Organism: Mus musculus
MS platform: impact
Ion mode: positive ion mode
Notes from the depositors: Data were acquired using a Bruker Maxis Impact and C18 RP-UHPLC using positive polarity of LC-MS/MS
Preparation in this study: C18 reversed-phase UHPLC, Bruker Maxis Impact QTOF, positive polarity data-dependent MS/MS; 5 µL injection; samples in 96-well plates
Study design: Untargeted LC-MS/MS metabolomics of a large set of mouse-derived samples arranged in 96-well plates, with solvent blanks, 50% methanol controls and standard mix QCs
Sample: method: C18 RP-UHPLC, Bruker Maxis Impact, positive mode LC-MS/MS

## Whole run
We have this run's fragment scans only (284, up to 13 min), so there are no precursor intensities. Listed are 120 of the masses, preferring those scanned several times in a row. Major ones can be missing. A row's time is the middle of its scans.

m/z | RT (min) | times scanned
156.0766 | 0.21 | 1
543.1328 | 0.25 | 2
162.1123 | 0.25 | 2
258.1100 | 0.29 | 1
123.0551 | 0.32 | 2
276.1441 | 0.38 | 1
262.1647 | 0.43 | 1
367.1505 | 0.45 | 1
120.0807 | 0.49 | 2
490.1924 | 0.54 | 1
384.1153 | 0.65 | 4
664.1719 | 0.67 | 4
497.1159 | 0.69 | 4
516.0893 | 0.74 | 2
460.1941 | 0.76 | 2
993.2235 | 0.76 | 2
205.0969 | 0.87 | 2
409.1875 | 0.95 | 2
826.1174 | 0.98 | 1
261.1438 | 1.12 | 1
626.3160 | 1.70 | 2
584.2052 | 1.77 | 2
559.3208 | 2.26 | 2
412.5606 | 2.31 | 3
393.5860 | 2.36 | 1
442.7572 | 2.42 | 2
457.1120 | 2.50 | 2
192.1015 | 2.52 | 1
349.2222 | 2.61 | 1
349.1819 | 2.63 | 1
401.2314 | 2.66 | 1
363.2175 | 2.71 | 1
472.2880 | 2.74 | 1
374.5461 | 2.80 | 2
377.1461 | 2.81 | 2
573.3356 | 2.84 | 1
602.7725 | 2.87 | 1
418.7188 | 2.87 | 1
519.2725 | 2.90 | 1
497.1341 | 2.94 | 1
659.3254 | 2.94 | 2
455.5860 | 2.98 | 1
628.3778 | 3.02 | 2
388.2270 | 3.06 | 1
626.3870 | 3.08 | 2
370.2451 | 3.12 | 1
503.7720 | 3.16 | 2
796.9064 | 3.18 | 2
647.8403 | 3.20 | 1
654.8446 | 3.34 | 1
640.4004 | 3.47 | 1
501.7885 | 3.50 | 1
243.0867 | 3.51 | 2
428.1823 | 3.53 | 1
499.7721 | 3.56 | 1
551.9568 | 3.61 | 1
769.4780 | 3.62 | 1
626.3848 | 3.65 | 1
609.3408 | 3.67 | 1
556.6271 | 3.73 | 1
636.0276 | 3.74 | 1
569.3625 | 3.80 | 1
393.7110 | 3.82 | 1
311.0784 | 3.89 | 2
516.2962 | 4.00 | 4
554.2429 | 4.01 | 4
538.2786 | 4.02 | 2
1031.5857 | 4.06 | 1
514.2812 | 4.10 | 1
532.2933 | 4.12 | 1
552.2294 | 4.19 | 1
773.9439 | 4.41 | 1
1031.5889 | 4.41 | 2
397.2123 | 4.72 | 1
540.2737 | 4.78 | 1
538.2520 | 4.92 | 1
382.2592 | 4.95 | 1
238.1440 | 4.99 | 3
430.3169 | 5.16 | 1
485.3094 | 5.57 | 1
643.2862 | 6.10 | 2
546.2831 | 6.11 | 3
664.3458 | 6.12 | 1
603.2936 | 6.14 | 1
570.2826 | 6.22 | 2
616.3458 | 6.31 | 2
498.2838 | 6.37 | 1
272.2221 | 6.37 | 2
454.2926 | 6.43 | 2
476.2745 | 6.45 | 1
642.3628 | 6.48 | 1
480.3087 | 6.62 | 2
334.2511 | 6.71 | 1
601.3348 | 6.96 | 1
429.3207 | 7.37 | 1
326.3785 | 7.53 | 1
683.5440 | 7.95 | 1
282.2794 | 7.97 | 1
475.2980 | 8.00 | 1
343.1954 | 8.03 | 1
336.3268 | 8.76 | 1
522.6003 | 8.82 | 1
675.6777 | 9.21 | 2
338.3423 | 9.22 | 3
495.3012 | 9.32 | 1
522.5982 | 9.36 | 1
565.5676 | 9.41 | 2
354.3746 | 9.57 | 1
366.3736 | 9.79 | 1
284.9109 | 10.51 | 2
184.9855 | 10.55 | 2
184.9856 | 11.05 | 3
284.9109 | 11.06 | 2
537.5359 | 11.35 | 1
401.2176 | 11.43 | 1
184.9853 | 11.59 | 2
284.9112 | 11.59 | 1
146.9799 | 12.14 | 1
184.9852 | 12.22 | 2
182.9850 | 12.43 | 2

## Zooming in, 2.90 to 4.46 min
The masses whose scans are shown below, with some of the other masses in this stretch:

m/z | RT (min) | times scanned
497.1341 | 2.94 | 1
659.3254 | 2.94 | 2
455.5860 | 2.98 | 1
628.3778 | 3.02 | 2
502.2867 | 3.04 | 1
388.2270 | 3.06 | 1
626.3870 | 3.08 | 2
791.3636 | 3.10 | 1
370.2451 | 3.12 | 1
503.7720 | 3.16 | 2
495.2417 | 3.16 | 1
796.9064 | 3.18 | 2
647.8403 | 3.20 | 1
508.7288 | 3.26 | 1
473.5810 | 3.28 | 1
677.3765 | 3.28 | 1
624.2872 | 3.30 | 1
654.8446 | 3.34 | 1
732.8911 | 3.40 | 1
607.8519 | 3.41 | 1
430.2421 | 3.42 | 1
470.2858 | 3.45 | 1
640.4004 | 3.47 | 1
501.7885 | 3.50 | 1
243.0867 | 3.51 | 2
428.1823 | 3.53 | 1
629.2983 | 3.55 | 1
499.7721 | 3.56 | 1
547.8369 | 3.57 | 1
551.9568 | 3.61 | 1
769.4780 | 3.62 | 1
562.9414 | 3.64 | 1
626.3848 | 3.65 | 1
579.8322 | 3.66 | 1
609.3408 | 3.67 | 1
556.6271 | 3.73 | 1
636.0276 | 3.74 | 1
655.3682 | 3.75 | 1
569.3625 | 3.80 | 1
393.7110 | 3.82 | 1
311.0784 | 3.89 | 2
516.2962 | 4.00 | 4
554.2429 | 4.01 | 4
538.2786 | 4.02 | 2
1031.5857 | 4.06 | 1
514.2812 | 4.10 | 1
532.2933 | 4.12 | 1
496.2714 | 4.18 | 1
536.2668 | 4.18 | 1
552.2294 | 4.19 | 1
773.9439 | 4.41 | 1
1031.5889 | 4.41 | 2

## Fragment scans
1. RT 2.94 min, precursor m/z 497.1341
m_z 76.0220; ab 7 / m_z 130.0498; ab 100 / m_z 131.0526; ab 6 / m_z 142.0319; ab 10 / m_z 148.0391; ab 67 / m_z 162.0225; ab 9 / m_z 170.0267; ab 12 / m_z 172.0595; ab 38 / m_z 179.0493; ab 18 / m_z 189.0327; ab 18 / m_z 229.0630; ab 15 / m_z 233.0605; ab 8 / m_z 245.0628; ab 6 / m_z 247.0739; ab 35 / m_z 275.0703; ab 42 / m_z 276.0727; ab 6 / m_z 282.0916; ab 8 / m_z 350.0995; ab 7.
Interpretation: C20H25N4O9S+; most likely C20H24N4O9S as [M+H]+. No structure assigned.
Structure candidates for C20H24N4O9S [M+H]+, most likely first: CC(=O)NC(CCC(=O)NC(CSC(=O)c1ccccc1NC=O)C(=O)NCC(=O)O)C(=O)O (in silico): 0.10 | something else: 0.90
Peak assignments: 76.0220: C2H6NS+ | 130.0498: C5H8NO3+ | 142.0319: C6H8NOS+ | 148.0391: C8H6NO2+ | 162.0225: C5H8NO3S+ | 170.0267: C7H8NO2S+ | 172.0595: C7H10NO4+

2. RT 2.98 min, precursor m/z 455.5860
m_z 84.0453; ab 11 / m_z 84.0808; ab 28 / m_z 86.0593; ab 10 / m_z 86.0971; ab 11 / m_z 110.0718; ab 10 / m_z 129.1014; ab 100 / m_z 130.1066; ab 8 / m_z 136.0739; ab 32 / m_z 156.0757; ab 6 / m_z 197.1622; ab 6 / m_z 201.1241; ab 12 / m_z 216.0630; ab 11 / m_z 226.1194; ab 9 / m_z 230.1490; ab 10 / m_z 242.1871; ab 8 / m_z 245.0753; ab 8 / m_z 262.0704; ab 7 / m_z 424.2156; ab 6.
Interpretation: Small ions: 86.0971 C5H12N+, 86.0593 C4H8NO+, 84.0808 C5H10N+, 84.0453 C4H6NO+. Often a marker: 84.0808 (lysine or pipecolate immonium); isomers are possible.

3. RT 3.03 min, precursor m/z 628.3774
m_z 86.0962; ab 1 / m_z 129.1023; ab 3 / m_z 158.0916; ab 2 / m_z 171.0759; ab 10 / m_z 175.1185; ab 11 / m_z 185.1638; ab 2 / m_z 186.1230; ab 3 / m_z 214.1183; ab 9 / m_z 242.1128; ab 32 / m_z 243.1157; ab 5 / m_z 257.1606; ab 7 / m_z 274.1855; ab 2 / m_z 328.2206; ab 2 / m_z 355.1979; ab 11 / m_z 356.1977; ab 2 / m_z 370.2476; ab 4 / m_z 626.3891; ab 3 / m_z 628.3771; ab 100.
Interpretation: C27H50N9O8+; most likely C27H49N9O8 as [M+H]+. No structure assigned.
Peak assignments: 86.0962: C5H12N+ | 129.1023: C6H13N2O+ | 158.0916: C6H12N3O2+ | 171.0759: C7H11N2O3+ | 175.1185: C6H15N4O2+ | 185.1638: C10H21N2O+ | 186.1230: C8H16N3O2+ | 214.1183: C9H16N3O3+ | 257.1606: C11H21N4O3+ | 355.1979: C16H27N4O5+ | 628.3771: precursor

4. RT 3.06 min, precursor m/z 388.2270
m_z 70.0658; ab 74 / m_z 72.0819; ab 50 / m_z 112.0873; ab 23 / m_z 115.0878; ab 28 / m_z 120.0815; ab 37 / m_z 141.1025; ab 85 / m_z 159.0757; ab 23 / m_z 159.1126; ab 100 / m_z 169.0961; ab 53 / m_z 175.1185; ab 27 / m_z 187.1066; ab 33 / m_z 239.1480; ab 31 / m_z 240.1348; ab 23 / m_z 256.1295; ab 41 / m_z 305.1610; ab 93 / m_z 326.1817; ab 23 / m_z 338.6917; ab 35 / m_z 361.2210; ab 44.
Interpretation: Small ions: 120.0815 C8H10N+, 115.0878 C5H11N2O+, 72.0819 C4H10N+, 70.0658 C4H8N+. Often a marker: 120.0815 (phenylalanine immonium), 70.0658 (proline immonium); isomers are possible.

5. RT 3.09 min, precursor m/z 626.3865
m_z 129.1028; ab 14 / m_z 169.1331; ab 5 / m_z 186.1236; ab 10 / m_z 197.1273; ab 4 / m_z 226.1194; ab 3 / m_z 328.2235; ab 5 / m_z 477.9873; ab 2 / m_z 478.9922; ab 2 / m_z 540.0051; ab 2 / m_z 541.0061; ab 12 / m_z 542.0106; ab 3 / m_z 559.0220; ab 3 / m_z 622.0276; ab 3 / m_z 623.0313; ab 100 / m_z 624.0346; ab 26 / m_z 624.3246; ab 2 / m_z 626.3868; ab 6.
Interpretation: C29H52N7O8+; most likely C29H51N7O8 as [M+H]+. No structure assigned. Much of the strong signal is not assigned to this ion.

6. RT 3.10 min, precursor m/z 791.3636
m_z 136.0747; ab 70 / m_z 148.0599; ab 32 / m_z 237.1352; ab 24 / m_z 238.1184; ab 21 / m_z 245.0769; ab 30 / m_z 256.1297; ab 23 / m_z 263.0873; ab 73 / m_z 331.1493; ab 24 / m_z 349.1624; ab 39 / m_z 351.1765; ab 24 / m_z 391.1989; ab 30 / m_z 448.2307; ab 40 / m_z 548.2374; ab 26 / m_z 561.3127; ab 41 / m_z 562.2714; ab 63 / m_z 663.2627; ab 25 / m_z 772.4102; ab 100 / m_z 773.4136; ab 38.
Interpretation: No confident match or formula.

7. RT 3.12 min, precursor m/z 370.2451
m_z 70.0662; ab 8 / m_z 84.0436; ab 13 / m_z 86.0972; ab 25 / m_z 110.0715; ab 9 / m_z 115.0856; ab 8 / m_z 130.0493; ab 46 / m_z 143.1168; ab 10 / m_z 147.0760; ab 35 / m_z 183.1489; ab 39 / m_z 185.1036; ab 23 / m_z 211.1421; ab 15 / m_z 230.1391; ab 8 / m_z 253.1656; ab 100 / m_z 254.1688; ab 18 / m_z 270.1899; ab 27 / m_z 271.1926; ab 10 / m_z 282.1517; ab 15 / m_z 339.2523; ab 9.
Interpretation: Small ions: 115.0856 C5H11N2O+, 86.0972 C5H12N+, 70.0662 C4H8N+. Often a marker: 86.0972 (leucine or isoleucine immonium); isomers are possible.

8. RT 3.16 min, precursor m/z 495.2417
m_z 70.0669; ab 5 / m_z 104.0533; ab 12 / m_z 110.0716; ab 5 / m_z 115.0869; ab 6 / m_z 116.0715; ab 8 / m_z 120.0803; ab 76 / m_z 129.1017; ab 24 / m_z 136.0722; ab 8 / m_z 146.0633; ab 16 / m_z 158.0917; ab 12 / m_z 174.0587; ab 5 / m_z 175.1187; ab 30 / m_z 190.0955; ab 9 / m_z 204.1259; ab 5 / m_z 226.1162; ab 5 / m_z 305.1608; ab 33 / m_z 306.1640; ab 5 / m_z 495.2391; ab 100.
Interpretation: C22H35N6O5S+; most likely C22H34N6O5S as [M+H]+. No structure assigned.
Structure candidates for C22H34N6O5S [M+H]+, most likely first: CSCCC(NC(C)=O)C(=O)NC(Cc1ccccc1)C(=O)NC(CCCNC(=N)N)C(=O)O (in silico): 0.12 | something else: 0.88
Peak assignments: 104.0533: C4H10NS+ | 110.0716: C5H8N3+ | 115.0869: C5H11N2O+ | 116.0715: C5H10NO2+ | 120.0803: C8H10N+ | 129.1017: C6H13N2O+ | 136.0722: C3H10N3O3+ | 146.0633: C6H12NOS+ | 158.0917: C6H12N3O2+ | 174.0587: C7H12NO2S+ | 175.1187: C6H15N4O2+ | 226.1162: C5H16N5O5+ | 305.1608: C15H21N4O3+ (loss of C7H14N2O2S) | 495.2391: precursor

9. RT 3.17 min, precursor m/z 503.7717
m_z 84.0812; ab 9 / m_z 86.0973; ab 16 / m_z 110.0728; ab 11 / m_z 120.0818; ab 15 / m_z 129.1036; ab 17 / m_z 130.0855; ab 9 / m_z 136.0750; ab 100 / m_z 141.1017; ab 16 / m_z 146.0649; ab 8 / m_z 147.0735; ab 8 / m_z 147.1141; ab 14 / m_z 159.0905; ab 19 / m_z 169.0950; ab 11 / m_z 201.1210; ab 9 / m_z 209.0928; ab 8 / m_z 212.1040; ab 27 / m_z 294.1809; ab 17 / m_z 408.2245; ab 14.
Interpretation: Small ions: 129.1036 C6H13N2O+, 120.0818 C8H10N+, 86.0973 C5H12N+, 84.0812 C5H10N+. Often a marker: 120.0818 (phenylalanine immonium), 86.0973 (leucine or isoleucine immonium); isomers are possible.

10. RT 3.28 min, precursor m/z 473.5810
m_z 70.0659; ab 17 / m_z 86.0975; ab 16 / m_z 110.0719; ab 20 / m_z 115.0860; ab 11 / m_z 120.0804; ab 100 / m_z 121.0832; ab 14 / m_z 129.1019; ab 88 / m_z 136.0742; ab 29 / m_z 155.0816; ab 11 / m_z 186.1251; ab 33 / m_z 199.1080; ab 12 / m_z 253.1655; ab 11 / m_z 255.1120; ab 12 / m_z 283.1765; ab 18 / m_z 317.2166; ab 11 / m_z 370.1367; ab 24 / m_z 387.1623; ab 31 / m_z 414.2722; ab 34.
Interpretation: Small ions: 115.0860 C5H11N2O+, 86.0975 C5H12N+, 70.0659 C4H8N+. Often a marker: 86.0975 (leucine or isoleucine immonium), 70.0659 (proline immonium); isomers are possible.

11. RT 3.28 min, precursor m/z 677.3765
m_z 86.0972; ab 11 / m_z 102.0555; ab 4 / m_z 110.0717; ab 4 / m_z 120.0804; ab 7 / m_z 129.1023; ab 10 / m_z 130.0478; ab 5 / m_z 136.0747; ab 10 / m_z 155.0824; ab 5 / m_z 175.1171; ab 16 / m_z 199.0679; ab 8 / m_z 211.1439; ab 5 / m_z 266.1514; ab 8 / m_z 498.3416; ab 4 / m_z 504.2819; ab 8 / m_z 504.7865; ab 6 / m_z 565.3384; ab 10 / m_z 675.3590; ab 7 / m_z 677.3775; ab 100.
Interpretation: Small ions: 102.0555 C4H8NO2+, 86.0972 C5H12N+. Often a marker: 86.0972 (leucine or isoleucine immonium); isomers are possible.

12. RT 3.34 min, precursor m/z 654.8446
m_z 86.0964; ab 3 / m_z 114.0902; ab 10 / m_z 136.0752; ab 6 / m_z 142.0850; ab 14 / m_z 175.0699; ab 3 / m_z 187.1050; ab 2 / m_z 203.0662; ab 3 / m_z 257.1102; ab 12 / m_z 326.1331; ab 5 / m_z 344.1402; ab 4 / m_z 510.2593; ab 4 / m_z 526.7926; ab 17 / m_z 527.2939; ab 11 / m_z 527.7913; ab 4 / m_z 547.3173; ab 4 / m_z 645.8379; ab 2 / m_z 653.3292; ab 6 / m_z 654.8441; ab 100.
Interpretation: Small ions: 86.0964 C5H12N+. Often a marker: 86.0964 (leucine or isoleucine immonium); isomers are possible.

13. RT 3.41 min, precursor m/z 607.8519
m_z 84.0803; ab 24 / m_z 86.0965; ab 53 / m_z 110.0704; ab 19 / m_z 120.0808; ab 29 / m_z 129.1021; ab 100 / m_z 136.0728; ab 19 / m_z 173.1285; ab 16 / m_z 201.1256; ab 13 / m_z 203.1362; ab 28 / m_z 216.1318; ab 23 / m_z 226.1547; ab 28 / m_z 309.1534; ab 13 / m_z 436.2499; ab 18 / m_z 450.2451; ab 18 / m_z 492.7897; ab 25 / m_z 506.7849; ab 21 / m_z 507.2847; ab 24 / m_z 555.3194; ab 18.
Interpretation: Small ions: 120.0808 C8H10N+, 86.0965 C5H12N+, 84.0803 C5H10N+. Often a marker: 120.0808 (phenylalanine immonium), 86.0965 (leucine or isoleucine immonium), 84.0803 (lysine or pipecolate immonium); isomers are possible.

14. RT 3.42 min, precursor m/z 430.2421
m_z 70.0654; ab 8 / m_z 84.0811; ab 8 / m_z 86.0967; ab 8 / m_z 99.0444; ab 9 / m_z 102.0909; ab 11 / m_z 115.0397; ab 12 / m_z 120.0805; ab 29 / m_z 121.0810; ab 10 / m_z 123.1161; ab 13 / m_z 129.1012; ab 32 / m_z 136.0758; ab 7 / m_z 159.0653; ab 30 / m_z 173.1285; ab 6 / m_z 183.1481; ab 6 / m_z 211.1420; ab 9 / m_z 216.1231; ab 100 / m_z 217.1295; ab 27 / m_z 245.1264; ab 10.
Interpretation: Likely COC(=O)CCC(=O)OCCN1C(C)(C)CC(OC(=O)CCC(=O)OC)CC1(C)C (C21H35NO8, [M+H]+). This scan alone may not settle the call.
Structure candidates for C21H35NO8 [M+H]+, most likely first: COC(=O)CCC(=O)OCCN1C(C)(C)CC(OC(=O)CCC(=O)OC)CC1(C)C: 0.73 | something else: 0.27
Peak assignments: 70.0654: C4H8N+ | 84.0811: C5H10N+ tetrahydropyridinium (piperidine type) | 86.0967: C5H12N+ | 99.0444: C5H7O2+ | 102.0909: C5H12NO+ | 115.0397: C5H7O3+ from *C(=O)CCC(=O)OC | 120.0805: C8H10N+ | 123.1161: C9H15+ | 136.0758: C8H10NO+ | 159.0653: C7H11O4+ from *CCOC(=O)CCC(=O)OC | 216.1231: C10H18NO4+

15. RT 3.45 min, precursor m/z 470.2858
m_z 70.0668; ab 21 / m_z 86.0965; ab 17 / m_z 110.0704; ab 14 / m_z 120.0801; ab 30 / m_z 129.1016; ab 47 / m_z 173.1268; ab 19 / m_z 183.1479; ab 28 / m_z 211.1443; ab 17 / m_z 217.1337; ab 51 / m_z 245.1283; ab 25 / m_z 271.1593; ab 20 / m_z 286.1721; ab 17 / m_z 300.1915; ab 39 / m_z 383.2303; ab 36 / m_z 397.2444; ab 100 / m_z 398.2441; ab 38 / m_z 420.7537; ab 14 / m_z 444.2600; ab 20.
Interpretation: Small ions: 86.0965 C5H12N+. Often a marker: 86.0965 (leucine or isoleucine immonium); isomers are possible.

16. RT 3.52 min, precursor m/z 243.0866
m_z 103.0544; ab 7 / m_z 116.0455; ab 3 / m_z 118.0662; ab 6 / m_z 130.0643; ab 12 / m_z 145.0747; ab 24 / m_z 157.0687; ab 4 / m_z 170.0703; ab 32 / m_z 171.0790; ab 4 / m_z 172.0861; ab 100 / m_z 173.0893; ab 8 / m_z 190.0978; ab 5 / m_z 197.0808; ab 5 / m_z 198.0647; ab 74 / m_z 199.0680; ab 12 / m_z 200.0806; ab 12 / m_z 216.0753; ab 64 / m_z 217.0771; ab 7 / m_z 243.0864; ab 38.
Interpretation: Level 2: lumichrome | C12H10N4O2 | [M+H]+ | [nH]1c(=O)[nH]c(=O)c2nc3cc(C)c(C)cc3nc12 A positional isomer or stereoisomer could give the same spectrum.
Peak assignments: 103.0544: C8H7+ (loss of C4H4N4O2) | 118.0662: C8H8N+ (loss of C4H3N3O2) | 130.0643: C9H8N+ (loss of C3H3N3O2) | 145.0747: C9H9N2+ (loss of C3H2N2O2) | 170.0703: C10H8N3+ (loss of C2H3NO2) | 172.0861: C10H10N3+ (loss of C2HNO2) | 197.0808: C11H9N4+ (loss of CH2O2) | 198.0647: C11H8N3O+ (loss of CH3NO) | 200.0806: C11H10N3O+ (loss of HNCO) | 216.0753: C11H10N3O2+ (loss of HCN) | 243.0864: precursor

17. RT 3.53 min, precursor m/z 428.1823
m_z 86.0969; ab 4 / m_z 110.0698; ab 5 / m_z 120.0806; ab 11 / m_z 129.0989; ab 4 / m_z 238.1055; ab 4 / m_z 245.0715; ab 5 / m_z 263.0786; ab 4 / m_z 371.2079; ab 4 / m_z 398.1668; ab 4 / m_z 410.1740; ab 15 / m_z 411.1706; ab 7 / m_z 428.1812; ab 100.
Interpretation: Losses from the precursor: H2O to 410.1740. Small ions: 120.0806 C8H10N+, 86.0969 C5H12N+. Often a marker: 120.0806 (phenylalanine immonium), 86.0969 (leucine or isoleucine immonium); isomers are possible.

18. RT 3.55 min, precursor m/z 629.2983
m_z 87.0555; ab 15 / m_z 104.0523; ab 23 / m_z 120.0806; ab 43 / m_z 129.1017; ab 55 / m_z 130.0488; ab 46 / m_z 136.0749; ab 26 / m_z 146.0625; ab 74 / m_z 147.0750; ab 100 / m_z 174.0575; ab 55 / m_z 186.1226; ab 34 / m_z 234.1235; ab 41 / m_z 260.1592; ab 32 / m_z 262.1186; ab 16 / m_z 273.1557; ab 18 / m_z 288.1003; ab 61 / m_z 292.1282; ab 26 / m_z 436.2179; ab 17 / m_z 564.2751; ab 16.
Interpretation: Small ions: 147.0750 C5H11N2O3+, 120.0806 C8H10N+, 87.0555 C3H7N2O+. Often a marker: 120.0806 (phenylalanine immonium); isomers are possible.

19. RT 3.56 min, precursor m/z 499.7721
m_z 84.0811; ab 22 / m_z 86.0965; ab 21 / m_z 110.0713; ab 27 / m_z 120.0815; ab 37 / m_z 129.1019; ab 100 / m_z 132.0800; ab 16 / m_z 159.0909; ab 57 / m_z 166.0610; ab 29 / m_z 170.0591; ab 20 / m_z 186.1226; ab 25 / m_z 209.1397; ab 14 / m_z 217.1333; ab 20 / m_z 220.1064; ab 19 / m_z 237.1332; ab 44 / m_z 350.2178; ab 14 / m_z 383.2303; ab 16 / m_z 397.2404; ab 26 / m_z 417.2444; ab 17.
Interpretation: Small ions: 120.0815 C8H10N+, 86.0965 C5H12N+, 84.0811 C5H10N+. Often a marker: 120.0815 (phenylalanine immonium), 86.0965 (leucine or isoleucine immonium), 84.0811 (lysine or pipecolate immonium); isomers are possible.

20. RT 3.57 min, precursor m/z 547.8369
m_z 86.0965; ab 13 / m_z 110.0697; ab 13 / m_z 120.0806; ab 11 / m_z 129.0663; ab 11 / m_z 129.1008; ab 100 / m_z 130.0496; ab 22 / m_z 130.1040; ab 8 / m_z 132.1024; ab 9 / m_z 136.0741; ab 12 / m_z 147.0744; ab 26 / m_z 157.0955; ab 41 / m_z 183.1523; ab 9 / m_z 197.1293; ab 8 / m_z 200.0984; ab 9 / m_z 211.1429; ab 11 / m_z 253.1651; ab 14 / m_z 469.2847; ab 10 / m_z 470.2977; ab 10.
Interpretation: Small ions: 120.0806 C8H10N+, 86.0965 C5H12N+.

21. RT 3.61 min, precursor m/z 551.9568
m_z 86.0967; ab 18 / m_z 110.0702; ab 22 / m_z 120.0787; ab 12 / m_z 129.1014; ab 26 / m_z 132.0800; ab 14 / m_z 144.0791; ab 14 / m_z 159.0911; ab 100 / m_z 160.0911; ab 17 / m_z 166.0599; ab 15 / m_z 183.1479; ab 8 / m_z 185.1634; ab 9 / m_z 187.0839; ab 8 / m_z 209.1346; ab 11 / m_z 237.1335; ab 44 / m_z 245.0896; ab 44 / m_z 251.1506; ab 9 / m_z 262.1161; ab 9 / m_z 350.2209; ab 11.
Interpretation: Small ions: 86.0967 C5H12N+. Often a marker: 86.0967 (leucine or isoleucine immonium); isomers are possible.

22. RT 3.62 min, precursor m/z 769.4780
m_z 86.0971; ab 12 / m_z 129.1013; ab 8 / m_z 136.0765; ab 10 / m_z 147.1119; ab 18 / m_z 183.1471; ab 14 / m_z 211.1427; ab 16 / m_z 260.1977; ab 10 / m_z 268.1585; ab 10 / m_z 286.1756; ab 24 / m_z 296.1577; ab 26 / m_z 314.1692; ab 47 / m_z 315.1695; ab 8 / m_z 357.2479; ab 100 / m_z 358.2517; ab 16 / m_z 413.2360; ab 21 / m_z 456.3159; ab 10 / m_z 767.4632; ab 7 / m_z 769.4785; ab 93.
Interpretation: Small ions: 147.1119 C6H15N2O2+, 86.0971 C5H12N+.

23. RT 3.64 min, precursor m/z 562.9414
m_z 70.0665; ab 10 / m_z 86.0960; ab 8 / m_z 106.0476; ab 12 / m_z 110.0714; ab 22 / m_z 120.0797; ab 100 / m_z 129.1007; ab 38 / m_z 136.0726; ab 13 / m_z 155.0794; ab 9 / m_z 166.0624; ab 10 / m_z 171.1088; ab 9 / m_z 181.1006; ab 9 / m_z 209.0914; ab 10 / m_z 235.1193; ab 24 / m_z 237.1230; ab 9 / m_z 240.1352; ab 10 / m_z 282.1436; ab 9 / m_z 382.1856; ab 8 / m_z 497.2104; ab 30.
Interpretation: Small ions: 86.0960 C5H12N+, 70.0665 C4H8N+.

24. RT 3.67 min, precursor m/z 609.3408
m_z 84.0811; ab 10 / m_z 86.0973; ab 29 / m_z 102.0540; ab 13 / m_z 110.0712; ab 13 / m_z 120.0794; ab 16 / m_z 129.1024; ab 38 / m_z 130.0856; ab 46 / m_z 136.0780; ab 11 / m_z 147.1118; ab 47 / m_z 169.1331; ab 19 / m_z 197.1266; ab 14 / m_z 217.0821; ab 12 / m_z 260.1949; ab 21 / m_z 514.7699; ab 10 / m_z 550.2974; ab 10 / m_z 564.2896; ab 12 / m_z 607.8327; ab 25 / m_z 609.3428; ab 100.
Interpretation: Small ions: 147.1118 C6H15N2O2+, 102.0540 C4H8NO2+, 86.0973 C5H12N+, 84.0811 C5H10N+. Often a marker: 86.0973 (leucine or isoleucine immonium), 84.0811 (lysine or pipecolate immonium); isomers are possible.

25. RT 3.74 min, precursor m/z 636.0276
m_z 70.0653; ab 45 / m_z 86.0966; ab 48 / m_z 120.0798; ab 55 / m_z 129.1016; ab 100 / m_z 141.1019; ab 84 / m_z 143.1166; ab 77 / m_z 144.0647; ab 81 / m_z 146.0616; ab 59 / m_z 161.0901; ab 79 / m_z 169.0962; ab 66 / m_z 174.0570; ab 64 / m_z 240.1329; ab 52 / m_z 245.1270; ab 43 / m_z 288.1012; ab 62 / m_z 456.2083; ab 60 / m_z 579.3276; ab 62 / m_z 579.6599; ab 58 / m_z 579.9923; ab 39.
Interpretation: Small ions: 86.0966 C5H12N+, 70.0653 C4H8N+. Often a marker: 86.0966 (leucine or isoleucine immonium), 70.0653 (proline immonium); isomers are possible.

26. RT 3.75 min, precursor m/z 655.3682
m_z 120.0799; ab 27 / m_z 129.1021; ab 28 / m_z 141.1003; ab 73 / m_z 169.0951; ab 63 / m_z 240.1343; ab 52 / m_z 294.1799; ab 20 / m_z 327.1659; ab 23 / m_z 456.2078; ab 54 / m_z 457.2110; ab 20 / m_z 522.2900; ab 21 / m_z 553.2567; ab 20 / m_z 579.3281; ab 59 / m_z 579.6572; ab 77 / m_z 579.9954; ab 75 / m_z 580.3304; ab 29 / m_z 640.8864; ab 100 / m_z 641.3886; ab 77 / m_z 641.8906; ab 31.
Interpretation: Not annotated.

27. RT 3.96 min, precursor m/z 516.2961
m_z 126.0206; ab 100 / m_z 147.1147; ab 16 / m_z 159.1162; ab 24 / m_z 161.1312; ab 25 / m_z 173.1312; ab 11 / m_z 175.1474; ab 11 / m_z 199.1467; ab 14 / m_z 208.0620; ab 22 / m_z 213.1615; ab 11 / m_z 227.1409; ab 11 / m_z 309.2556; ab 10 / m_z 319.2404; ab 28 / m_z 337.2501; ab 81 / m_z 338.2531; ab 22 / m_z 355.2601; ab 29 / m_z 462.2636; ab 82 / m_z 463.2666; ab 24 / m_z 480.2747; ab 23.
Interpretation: C26H46NO7S+; most likely C26H45NO7S as [M+H]+. No structure assigned.
Peak assignments: 126.0206: C2H8NO3S+ | 159.1162: C12H15+ | 161.1312: C12H17+ | 173.1312: C13H17+ | 175.1474: C13H19+ | 199.1467: C15H19+ | 227.1409: C16H19O+ | 309.2556: C23H33+ | 319.2404: C24H31+ | 337.2501: C24H33O+ | 355.2601: C24H35O2+ | 480.2747: C26H42NO5S+ (loss of 2 H2O)

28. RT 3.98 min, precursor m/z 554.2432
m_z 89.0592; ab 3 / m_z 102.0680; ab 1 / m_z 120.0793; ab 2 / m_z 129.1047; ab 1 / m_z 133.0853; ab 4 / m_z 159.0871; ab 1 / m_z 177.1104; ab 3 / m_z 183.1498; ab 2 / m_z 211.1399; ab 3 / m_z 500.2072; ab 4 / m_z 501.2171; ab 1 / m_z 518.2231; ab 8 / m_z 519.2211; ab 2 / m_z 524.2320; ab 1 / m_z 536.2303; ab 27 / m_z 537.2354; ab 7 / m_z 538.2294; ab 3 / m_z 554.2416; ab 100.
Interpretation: C29H29FN9O2+ fits the precursor's mass; [M+H]+ of C29H28FN9O2. Structure not assigned.
Peak assignments: 120.0793: C8H10N+ | 159.0871: C5H11N4O2+ | 183.1498: C10H19N2O+ | 518.2231: C29H25FN9+ (loss of 2 H2O) | 519.2211: C29H27N8O2+ (loss of H2FN) | 524.2320: C28H27FN9O+ (loss of CH2O) | 536.2303: C29H27FN9O+ (loss of H2O) | 554.2416: precursor

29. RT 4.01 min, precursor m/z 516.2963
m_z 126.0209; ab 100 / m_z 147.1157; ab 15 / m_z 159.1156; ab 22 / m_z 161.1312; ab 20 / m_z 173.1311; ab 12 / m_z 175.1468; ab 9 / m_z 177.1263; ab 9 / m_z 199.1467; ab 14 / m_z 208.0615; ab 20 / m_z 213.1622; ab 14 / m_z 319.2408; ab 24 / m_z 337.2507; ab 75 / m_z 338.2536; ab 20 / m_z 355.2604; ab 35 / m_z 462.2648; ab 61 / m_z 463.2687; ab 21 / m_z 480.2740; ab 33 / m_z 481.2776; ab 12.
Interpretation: C26H46NO7S+; most likely C26H45NO7S as [M+H]+. No structure assigned.
Peak assignments: 126.0209: C2H8NO3S+ | 147.1157: C11H15+ | 159.1156: C12H15+ | 161.1312: C12H17+ | 173.1311: C13H17+ | 175.1468: C13H19+ | 177.1263: C12H17O+ | 199.1467: C15H19+ | 208.0615: C10H10NO4+ | 213.1622: C16H21+ | 319.2408: C24H31+ | 337.2507: C24H33O+ | 355.2604: C24H35O2+ | 462.2648: C26H40NO4S+ (loss of 3 H2O) | 480.2740: C26H42NO5S+ (loss of 2 H2O)

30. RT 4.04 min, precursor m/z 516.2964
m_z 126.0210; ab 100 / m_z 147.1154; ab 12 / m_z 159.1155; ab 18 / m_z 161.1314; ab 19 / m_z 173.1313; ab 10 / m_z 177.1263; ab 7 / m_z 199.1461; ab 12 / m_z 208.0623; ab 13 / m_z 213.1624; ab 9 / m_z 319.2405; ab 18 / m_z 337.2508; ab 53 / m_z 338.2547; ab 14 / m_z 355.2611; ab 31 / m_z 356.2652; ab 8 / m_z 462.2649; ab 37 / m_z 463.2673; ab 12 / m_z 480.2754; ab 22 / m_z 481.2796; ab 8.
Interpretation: C26H46NO7S+; most likely C26H45NO7S as [M+H]+. No structure assigned.
Peak assignments: 126.0210: C2H8NO3S+ | 147.1154: C11H15+ | 159.1155: C12H15+ | 161.1314: C12H17+ | 173.1313: C13H17+ | 177.1263: C12H17O+ | 208.0623: C7H14NO4S+ | 213.1624: C16H21+ | 319.2405: C24H31+ | 337.2508: C24H33O+ | 355.2611: C24H35O2+ | 462.2649: C26H40NO4S+ (loss of 3 H2O) | 480.2754: C26H42NO5S+ (loss of 2 H2O)

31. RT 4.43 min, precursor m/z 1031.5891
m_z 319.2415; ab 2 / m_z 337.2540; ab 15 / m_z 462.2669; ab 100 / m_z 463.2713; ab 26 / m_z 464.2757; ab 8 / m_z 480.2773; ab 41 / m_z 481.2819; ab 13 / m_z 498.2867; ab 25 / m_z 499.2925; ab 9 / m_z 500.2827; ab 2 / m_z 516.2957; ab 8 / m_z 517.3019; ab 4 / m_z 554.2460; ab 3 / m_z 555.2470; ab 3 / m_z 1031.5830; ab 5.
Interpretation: Composition C52H91N2O14S2+; not identified further.

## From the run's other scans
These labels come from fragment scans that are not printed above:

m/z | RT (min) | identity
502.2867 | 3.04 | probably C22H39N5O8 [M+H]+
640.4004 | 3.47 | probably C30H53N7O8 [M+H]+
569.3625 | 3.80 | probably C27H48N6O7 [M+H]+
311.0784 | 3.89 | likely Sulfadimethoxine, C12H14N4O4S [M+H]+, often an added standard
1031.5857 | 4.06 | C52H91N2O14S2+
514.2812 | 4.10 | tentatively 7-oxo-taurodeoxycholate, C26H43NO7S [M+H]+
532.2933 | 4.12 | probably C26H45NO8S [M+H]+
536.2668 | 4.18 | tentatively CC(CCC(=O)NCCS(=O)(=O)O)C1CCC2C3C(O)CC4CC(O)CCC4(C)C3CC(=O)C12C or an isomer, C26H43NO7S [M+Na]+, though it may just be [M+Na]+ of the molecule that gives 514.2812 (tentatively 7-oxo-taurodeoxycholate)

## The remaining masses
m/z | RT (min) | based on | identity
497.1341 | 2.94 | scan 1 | probably C20H24N4O9S [M+H]+
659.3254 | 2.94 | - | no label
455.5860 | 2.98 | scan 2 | no label
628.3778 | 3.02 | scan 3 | probably C27H49N9O8 [M+H]+
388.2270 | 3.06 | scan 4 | no label
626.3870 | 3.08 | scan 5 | probably C29H51N7O8 [M+H]+ (the spectrum may be mixed)
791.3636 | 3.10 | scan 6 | no label
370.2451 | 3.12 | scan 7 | no label
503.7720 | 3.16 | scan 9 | no label
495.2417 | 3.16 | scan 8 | probably C22H34N6O5S [M+H]+
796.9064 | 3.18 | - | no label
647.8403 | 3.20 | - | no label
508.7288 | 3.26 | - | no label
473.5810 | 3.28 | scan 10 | no label
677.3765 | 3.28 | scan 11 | no label
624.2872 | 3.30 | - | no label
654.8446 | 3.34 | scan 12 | no label
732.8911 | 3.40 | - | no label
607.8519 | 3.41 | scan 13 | no label
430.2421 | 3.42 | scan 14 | likely COC(=O)CCC(=O)OCCN1C(C)(C)CC(OC(=O)CCC(=O)OC)CC1(C)C, C21H35NO8 [M+H]+, usually a lab contaminant
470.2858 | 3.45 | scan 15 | no label
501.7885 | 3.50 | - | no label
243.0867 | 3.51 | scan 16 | putatively lumichrome, C12H10N4O2 [M+H]+
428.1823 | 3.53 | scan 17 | no label
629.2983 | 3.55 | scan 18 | no label
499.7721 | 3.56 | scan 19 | no label
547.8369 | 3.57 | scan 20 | no label
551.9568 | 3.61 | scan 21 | no label
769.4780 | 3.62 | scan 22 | no label
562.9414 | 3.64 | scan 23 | no label
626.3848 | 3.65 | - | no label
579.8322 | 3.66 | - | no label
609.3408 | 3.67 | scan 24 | no label
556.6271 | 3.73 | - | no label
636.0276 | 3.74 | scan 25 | no label
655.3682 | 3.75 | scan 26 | no label
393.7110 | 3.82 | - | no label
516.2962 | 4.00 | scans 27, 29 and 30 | probably C26H45NO7S [M+H]+
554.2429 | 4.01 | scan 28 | probably C29H28FN9O2 [M+H]+
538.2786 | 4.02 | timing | probably [M+Na]+ of the molecule that gives 516.2962 (C26H45NO7S)
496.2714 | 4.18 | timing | probably [M+H-H2O]+ of the molecule that gives 514.2812 (tentatively 7-oxo-taurodeoxycholate)
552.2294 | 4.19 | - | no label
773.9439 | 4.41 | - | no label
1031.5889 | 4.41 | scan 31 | C52H91N2O14S2+

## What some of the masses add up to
- At 4.00 min, 2 masses probably come from one molecule, C26H45NO7S: 516.2962 [M+H]+ and 538.2786 [M+Na]+.
- At 4.10 min, 2 masses probably come from one molecule, tentatively 7-oxo-taurodeoxycholate (C26H43NO7S): 514.2812 [M+H]+ and 496.2714 [M+H-H2O]+.